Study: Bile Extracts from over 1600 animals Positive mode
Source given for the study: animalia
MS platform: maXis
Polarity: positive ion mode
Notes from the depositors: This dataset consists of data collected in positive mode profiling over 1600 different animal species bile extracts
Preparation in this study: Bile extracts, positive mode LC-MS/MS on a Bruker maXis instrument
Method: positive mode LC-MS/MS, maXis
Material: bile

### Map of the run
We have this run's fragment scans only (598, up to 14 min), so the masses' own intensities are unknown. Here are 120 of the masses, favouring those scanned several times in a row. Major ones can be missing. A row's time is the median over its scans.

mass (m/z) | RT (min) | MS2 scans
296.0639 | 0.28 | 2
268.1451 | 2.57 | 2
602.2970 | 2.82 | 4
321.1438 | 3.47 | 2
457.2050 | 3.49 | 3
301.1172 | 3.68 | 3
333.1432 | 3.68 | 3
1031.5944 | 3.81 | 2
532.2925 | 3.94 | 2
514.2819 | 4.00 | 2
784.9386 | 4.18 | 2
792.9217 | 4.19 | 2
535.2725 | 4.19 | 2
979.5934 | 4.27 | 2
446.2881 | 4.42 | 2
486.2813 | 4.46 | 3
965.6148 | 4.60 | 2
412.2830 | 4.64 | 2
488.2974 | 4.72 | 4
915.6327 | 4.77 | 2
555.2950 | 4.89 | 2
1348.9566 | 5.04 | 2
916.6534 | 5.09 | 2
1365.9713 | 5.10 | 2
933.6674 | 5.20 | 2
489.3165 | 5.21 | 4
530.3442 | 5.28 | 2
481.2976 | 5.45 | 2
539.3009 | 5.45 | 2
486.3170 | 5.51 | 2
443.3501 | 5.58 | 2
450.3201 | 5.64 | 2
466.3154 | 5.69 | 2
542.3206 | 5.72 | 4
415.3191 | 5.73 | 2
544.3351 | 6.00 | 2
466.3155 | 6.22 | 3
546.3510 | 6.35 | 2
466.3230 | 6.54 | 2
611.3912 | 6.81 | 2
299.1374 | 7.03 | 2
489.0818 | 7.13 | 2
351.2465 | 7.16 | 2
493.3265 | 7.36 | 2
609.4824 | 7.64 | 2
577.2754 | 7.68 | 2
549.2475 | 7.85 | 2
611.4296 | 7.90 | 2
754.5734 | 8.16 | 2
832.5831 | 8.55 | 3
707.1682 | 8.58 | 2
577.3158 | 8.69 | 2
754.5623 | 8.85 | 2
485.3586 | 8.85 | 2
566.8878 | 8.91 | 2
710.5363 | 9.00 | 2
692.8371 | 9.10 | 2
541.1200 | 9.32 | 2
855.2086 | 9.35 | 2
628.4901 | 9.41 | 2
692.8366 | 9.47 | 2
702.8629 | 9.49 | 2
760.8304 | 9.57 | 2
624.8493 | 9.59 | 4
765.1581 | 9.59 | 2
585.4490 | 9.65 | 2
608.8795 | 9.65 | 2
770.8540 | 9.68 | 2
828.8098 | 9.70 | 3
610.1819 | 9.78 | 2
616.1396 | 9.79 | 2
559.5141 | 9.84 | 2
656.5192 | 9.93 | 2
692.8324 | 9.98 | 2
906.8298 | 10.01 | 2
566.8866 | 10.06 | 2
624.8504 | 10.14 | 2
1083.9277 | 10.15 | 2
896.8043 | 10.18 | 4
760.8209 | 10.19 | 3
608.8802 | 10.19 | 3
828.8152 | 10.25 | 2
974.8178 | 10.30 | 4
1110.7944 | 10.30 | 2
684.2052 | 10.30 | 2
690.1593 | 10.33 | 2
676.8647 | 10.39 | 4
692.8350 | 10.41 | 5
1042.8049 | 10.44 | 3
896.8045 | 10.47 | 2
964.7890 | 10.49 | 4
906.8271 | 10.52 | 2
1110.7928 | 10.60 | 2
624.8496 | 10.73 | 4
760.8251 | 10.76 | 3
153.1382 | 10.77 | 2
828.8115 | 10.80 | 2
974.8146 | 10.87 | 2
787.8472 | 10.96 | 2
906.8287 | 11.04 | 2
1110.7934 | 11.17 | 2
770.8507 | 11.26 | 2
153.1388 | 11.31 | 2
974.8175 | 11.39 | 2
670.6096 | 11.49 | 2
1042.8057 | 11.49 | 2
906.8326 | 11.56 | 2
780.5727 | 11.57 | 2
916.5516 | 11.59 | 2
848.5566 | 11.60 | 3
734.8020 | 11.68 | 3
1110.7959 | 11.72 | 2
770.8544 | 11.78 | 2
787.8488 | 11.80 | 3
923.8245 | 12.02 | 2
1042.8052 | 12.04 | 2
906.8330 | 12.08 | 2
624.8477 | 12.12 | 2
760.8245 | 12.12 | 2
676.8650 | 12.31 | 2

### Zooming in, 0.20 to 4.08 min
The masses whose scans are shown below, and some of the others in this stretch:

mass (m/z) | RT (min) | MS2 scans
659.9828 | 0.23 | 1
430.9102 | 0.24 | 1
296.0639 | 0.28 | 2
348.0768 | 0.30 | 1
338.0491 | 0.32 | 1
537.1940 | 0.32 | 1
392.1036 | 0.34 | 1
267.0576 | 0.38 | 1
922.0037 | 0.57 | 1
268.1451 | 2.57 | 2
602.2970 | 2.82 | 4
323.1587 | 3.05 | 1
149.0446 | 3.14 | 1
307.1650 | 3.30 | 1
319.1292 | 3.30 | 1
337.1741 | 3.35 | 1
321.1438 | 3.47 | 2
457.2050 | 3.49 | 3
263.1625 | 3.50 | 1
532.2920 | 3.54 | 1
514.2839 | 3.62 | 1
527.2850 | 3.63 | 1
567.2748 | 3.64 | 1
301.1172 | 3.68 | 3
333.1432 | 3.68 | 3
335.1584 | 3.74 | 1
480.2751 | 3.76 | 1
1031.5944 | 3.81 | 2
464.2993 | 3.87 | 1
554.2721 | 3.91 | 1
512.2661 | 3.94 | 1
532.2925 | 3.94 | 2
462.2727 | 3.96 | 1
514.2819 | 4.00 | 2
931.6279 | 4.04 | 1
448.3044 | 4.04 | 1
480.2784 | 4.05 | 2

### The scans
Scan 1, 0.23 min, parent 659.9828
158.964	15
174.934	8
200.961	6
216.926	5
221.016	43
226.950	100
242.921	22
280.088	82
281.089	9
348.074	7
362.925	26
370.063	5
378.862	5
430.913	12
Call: Reads as inorganic or metal-containing ion.

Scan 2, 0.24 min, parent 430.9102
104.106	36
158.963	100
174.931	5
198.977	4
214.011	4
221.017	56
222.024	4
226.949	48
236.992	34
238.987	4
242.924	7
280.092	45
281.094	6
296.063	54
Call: Reads as salt cluster ion. This scan alone may not settle the call.

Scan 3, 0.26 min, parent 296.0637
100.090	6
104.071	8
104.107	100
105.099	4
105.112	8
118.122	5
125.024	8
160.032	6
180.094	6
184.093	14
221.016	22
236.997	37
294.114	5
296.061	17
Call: Likely Glycero-3-phosphocholine, C[N+](C)(C)CCOP(=O)([O-])OCC(O)CO (C8H20NO6P, [M+K]+). This scan alone may not settle the call.
Candidates for C8H20NO6P [M+K]+, with the chance of each: 0.80 Glycero-3-phosphocholine, C[N+](C)(C)CCOP(=O)([O-])OCC(O)CO | 0.20 none of these
Annotated peaks: 104.071 C4H10NO2+ | 104.107 C5H14NO+ choline | 118.122 C6H16NO+ | 125.024 C6H5O3+

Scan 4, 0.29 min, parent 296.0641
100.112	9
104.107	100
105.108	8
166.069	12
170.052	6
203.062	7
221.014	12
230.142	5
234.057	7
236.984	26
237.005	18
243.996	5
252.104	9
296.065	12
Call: Fragments with one fitting formula: 104.107 C5H14NO+. No formula scored well. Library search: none.

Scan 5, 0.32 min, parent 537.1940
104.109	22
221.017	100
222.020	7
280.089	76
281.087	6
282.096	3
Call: Elutes with scan 3, and the two masses fit one molecule, C8H20NO6P, as [M+K]+ there and [2M+Na]+ here. The ion is then C16H40N2NaO12P2+.

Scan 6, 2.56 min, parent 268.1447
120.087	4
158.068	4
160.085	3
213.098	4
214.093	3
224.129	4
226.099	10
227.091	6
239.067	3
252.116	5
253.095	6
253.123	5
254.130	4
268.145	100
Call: Ion formula probably C16H18N3O+. This scan alone may not settle the call.

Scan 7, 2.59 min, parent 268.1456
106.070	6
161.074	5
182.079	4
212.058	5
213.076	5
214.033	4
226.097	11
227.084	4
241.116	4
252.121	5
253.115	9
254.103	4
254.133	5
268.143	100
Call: Ion formula probably C16H18N3O+. This scan alone may not settle the call.

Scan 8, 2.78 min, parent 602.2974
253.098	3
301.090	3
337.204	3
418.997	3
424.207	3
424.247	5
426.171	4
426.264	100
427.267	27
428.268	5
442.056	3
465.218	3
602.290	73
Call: Neutral losses: C6H8O6 to 426.264. Ranked ion formulas (unconfirmed): C29H48NO10S+ 0.10. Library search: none.

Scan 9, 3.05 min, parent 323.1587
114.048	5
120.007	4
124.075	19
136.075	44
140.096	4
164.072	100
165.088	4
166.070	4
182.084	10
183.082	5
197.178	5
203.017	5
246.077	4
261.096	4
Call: Ion formula C16H23N2O5+; adduct and structure open. This scan alone may not settle the call.

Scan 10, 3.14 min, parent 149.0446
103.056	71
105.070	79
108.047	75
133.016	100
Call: Ion formula probably C6H13S2+. Much of the strong signal is not assigned to this ion.

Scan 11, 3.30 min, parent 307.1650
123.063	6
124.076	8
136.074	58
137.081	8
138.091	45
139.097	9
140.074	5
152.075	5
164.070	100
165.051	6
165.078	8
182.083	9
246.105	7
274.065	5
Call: Ion formula C16H23N2O4+; adduct and structure open.
Annotated peaks: 124.076 C7H10NO+ | 137.081 C5H13O4+ | 138.091 C8H12NO+ | 164.070 C9H10NO2+

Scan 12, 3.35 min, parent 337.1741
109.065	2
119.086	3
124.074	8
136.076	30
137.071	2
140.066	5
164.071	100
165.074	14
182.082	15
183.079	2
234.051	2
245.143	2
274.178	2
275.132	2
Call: Ion formula probably C17H25N2O5+.
Annotated peaks: 124.074 C7H10NO+ | 136.076 C8H10NO+ | 164.071 C9H10NO2+ | 182.082 C9H12NO3+

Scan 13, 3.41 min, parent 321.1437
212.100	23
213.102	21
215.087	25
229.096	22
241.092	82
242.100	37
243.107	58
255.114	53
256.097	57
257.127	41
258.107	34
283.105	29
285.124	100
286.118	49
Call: Ion C16H21N2O5+, likely [M+H]+ of C16H20N2O5; structure open.

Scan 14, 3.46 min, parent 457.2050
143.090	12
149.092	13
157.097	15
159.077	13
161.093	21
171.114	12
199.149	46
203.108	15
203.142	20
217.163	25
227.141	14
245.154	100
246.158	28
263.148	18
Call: Ion C22H33O10+, likely [M+H]+ of C22H32O10; structure open. This scan alone may not settle the call.
Annotated peaks: 199.149 C15H19+ | 203.108 C13H15O2+ | 203.142 C14H19O+ | 227.141 C16H19O+ | 245.154 C16H21O2+ | 263.148 C12H23O6+

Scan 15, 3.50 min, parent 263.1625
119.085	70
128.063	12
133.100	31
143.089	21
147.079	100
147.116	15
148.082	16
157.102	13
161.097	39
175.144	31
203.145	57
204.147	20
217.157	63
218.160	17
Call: Ion formula C16H23O3+; adduct and structure open.
Candidates for C16H22O3 [M+H]+, with the chance of each: 0.15 C=C1C(=O)CC2C3CCC(C(=O)OC)C12CC3(C)C | 0.85 none of these
Annotated peaks: 119.085 C9H11+ | 133.100 C10H13+ | 147.079 C10H11O+ | 147.116 C11H15+ | 157.102 C12H13+ | 161.097 C11H13O+ | 217.157 C15H21O+

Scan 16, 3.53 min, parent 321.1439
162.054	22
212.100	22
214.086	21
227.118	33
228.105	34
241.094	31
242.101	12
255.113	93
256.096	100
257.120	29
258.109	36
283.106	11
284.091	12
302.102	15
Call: Ion C16H21N2O5+, likely [M+H]+ of C16H20N2O5; structure open.
Candidates for C16H20N2O5 [M+H]+, with the chance of each: 0.44 Cc1ncc(CO)c(Cc2nc(C)c(O)c(CO)c2CO)c1O | 0.10 Cc1ncc(CO)c(C(CO)c2[nH]cc(C)c(=O)c2CO)c1O | 0.06 Cc1ncc(CO)c(CO)c1Oc1c(C)ncc(CO)c1CO | 0.40 none of these
Annotated peaks: 162.054 C9H8NO2+ | 214.086 C13H12NO2+ | 227.118 C14H15N2O+ | 242.101 C11H16NO5+ | 255.113 C15H15N2O2+ | 256.096 C15H14NO3+

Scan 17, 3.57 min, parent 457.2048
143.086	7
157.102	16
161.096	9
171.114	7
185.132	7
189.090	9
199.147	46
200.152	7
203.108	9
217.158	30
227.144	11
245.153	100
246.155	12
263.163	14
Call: Ion C22H33O10+, likely [M+H]+ of C22H32O10; structure open.
Annotated peaks: 143.086 C11H11+ | 157.102 C12H13+ | 161.096 C11H13O+ | 185.132 C14H17+ | 189.090 C12H13O2+ | 199.147 C15H19+ | 203.108 C13H15O2+ | 217.158 C15H21O+ | 227.144 C16H19O+ | 245.153 C16H21O2+ | 263.163 C16H23O3+

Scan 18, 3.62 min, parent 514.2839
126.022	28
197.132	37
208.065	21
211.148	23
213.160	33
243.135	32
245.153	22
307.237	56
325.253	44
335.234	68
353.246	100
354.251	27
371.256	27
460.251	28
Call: [M+H]+ of C26H43NO7S; a weak lead is CC(CCC(=O)NCCS(=O)(=O)O)C1CCC2C3C(O)CC4CC(O)CCC4(C)C3CC(=O)C12C or something close to it. Class: Steroids and steroid derivatives.
Candidates for C26H43NO7S [M+H]+, with the chance of each: 0.40 CC(CCC(=O)NCCS(=O)(=O)O)C1CCC2C3C(O)CC4CC(O)CCC4(C)C3CC(=O)C12C | 0.60 none of these
Annotated peaks: 126.022 C2H8NO3S+ | 197.132 C15H17+ | 208.065 C7H14NO4S+ | 211.148 C16H19+ | 245.153 C16H21O2+ | 335.234 C24H31O+ | 353.246 C24H33O2+ | 371.256 C24H35O3+ | 460.251 C26H38NO4S+

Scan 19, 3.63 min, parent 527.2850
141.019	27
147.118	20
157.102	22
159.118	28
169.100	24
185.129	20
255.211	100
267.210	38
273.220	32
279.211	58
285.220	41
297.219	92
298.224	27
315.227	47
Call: Ion C27H43O10+, likely [M+H]+ of C27H42O10; structure open. Class: Steroids and steroid derivatives.
Annotated peaks: 147.118 C11H15+ | 157.102 C12H13+ | 169.100 C13H13+ | 255.211 C19H27+ | 267.210 C20H27+ | 273.220 C19H29O+ | 279.211 C21H27+ | 285.220 C20H29O+ | 297.219 C21H29O+

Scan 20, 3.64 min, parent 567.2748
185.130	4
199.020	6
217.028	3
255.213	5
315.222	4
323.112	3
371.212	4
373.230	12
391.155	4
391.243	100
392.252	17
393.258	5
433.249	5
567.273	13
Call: Ion C27H44NaO11+, likely [M+Na]+ of C27H44O11; structure open.
Annotated peaks: 199.020 C6H8NaO6+ | 391.243 C21H36NaO5+ | 567.273 precursor

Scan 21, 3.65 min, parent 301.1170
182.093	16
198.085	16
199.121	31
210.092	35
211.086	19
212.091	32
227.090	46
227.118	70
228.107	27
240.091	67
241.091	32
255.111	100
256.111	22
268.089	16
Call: Ion C16H17N2O4+, likely [M+H]+ of C16H16N2O4; structure open.
Annotated peaks: 199.121 C13H15N2+ | 210.092 C14H12NO+ | 211.086 C13H11N2O+ | 212.091 C10H14NO4+ | 227.118 C14H15N2O+ | 255.111 C15H15N2O2+

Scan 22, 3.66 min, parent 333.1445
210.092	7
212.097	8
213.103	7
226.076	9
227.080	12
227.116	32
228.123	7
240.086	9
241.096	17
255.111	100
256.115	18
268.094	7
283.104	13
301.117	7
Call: Ion C17H21N2O5+, likely [M+H]+ of C17H20N2O5; structure open.
Annotated peaks: 210.092 C14H12NO+ | 213.103 C13H13N2O+ | 227.080 C13H11N2O2+ | 228.123 C11H18NO4+ | 240.086 C11H14NO5+ | 241.096 C14H13N2O2+ | 255.111 C15H15N2O2+ | 301.117 C16H17N2O4+

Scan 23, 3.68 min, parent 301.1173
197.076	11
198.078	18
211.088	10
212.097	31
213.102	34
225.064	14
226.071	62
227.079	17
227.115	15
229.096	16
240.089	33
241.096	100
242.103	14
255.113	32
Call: Ion C16H17N2O4+, likely [M+H]+ of C16H16N2O4; structure open.
Annotated peaks: 211.088 C13H11N2O+ | 213.102 C13H13N2O+ | 229.096 C13H13N2O2+ | 241.096 C14H13N2O2+ | 255.113 C15H15N2O2+

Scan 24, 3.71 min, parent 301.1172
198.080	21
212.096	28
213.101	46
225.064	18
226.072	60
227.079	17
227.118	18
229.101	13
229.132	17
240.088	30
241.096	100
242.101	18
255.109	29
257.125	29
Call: Ion C16H17N2O4+, likely [M+H]+ of C16H16N2O4; structure open.
Annotated peaks: 213.101 C13H13N2O+ | 225.064 C13H9N2O2+ | 227.118 C14H15N2O+ | 229.132 C14H17N2O+ | 241.096 C14H13N2O2+

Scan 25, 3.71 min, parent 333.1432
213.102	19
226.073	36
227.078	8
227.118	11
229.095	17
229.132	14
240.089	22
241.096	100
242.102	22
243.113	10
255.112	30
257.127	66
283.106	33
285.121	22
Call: Ion C17H21N2O5+, likely [M+H]+ of C17H20N2O5; structure open.
Annotated peaks: 213.102 C13H13N2O+ | 227.118 C14H15N2O+ | 229.132 C14H17N2O+ | 241.096 C14H13N2O2+ | 243.113 C14H15N2O2+ | 255.112 C15H15N2O2+ | 257.127 C15H17N2O2+ | 283.106 C16H15N2O3+ | 285.121 C16H17N2O3+

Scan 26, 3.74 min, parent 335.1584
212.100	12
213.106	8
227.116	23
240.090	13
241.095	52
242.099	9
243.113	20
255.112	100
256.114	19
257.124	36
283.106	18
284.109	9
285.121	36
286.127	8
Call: Ion C17H23N2O5+, likely [M+H]+ of C17H22N2O5; structure open.
Annotated peaks: 243.113 C14H15N2O2+ | 255.112 C15H15N2O2+ | 283.106 C16H15N2O3+ | 285.121 C16H17N2O3+

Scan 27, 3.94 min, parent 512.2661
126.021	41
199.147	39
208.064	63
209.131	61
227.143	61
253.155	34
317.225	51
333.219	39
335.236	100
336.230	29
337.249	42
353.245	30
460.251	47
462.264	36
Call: Ion C26H42NO7S+, likely [M+H]+ of C26H41NO7S; structure open. This scan alone may not settle the call.
Candidates for C26H41NO7S [M+H]+, with the chance of each: 0.10 CC(CCC(=O)NCCS(=O)(=O)O)C1CCC2C3C(=O)CC4CC(O)CCC4(C)C3CC(=O)C12C (in silico) | 0.90 none of these
Annotated peaks: 126.021 C2H8NO3S+ | 199.147 C15H19+ | 208.064 C7H14NO4S+ | 209.131 C16H17+ | 227.143 C16H19O+ | 317.225 C24H29+ | 333.219 C24H29O+ | 335.236 C24H31O+ | 336.230 C23H30NO+ | 353.245 C24H33O2+

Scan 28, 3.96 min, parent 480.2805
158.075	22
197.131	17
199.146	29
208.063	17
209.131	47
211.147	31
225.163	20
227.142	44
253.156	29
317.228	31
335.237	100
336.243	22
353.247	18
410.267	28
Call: [M+H-2H2O]+ of C26H45NO7S; best candidate, uncertain: Taurocholic acid, CC(CCC(=O)NCCS(=O)(=O)O)C1CCC2C3C(O)CC4CC(O)CCC4(C)C3CC(O)C12C. This scan alone may not settle the call.
Candidates for C26H45NO7S [M+H-2H2O]+, with the chance of each: 0.56 Taurocholic acid, CC(CCC(=O)NCCS(=O)(=O)O)C1CCC2C3C(O)CC4CC(O)CCC4(C)C3CC(O)C12C | 0.06 CC(CCC(=O)NCCS(=O)(=O)O)C1CCC2C3(O)CCC4CC(O)CCC4(C)C3CC(O)C12C | 0.38 none of these
Annotated peaks: 197.131 C15H17+ | 199.146 C15H19+ | 208.063 C7H14NO4S+ | 209.131 C16H17+ | 211.147 C16H19+ | 225.163 C17H21+ | 227.142 C16H19O+ | 353.247 C24H33O2+ | 410.267 C26H36NO3+

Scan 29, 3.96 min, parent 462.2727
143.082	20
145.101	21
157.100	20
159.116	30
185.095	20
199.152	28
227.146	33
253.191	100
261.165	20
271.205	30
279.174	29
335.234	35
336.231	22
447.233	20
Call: Fragments with one fitting formula: 159.116 C12H15+, 145.101 C11H13+. No formula scored well. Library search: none.

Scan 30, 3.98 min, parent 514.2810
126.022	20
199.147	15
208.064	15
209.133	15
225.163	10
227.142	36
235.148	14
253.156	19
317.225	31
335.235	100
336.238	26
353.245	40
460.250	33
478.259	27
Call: Likely 7-oxo-taurodeoxycholate, CC(CCC(=O)NCCS(=O)(=O)O)C1CCC2C3C(=O)CC4CC(O)CCC4(C)C3CC(O)C12C (C26H43NO7S, [M+H]+). Class: Steroids and steroid derivatives.
Candidates for C26H43NO7S [M+H]+, with the chance of each: 0.70 7-oxo-taurodeoxycholate, CC(CCC(=O)NCCS(=O)(=O)O)C1CCC2C3C(=O)CC4CC(O)CCC4(C)C3CC(O)C12C | 0.30 none of these
Annotated peaks: 126.022 C2H8NO3S+ | 199.147 C15H19+ | 208.064 C7H14NO4S+ (*C(C)CCC(=O)NCCS(=O)(=O)O) | 209.133 C16H17+ | 225.163 C17H21+ | 227.142 C16H19O+ | 235.148 C18H19+ | 317.225 C24H29+ | 335.235 C24H31O+ | 353.245 C24H33O2+ | 460.250 C26H38NO4S+ | 478.259 C26H40NO5S+

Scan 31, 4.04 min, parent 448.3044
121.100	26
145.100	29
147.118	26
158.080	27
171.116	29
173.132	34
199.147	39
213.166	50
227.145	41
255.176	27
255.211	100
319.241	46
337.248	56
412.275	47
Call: Likely glycocholic acid, CC(CCC(=O)NCC(=O)O)C1CCC2C3C(O)CC4CC(O)CCC4(C)C3CC(O)C12C or a close isomer (C26H43NO6, [M+H-H2O]+).
Annotated peaks: 145.100 C11H13+ | 158.080 C7H12NO3+ | 171.116 C13H15+ | 173.132 C13H17+ | 199.147 C15H19+ | 227.145 C16H19O+ | 255.176 C18H23O+ | 255.211 C19H27+ | 319.241 C24H31+

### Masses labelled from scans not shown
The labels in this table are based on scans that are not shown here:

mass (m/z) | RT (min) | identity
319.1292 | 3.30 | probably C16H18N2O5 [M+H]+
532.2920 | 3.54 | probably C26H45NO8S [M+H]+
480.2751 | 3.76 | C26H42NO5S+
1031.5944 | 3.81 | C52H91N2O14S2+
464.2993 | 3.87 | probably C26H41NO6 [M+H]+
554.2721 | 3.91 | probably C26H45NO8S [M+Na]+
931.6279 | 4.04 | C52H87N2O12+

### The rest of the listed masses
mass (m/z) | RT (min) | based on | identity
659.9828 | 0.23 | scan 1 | probably an inorganic or metal-containing ion
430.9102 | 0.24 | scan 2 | probably a salt cluster ion
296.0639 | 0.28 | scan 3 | likely Glycero-3-phosphocholine, C8H20NO6P [M+K]+
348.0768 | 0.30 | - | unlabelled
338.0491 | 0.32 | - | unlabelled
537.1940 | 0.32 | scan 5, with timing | probably [2M+Na]+ of the molecule that gives 296.0639 (likely Glycero-3-phosphocholine)
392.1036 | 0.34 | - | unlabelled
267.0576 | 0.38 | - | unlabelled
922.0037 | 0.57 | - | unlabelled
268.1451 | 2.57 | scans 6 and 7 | tentatively C16H18N3O+
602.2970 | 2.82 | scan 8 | unlabelled
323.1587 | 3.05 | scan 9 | probably C16H23N2O5+
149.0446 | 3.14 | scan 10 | tentatively C6H13S2+ (the spectrum may be mixed)
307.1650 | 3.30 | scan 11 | C16H23N2O4+
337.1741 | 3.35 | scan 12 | tentatively C17H25N2O5+
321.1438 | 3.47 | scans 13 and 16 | probably C16H20N2O5 [M+H]+
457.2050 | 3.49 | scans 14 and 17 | probably C22H32O10 [M+H]+
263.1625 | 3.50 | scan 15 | C16H23O3+
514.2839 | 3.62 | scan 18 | tentatively CC(CCC(=O)NCCS(=O)(=O)O)C1CCC2C3C(O)CC4CC(O)CCC4(C)C3CC(=O)C12C or an isomer, C26H43NO7S [M+H]+
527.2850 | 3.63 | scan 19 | probably C27H42O10 [M+H]+
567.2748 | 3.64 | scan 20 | probably C27H44O11 [M+Na]+
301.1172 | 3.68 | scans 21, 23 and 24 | probably C16H16N2O4 [M+H]+
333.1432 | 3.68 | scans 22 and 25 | probably C17H20N2O5 [M+H]+
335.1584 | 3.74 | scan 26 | probably C17H22N2O5 [M+H]+
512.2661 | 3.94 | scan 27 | probably C26H41NO7S [M+H]+
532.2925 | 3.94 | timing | probably [M+H]+ of the molecule that gives 554.2721 (C26H45NO8S)
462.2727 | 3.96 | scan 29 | unlabelled
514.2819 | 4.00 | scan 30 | likely 7-oxo-taurodeoxycholate, C26H43NO7S [M+H]+
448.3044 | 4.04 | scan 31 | likely glycocholic acid or an isomer, C26H43NO6 [M+H-H2O]+
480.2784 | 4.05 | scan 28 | tentatively Taurocholic acid, C26H45NO7S [M+H-2H2O]+

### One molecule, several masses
- At 0.28 min, 2 masses probably come from one molecule, likely Glycero-3-phosphocholine (C8H20NO6P): 296.0639 [M+K]+ and 537.1940 [2M+Na]+.
- At 3.91 min, 2 masses probably come from one molecule, C26H45NO8S: 554.2721 [M+Na]+ and 532.2925 [M+H]+.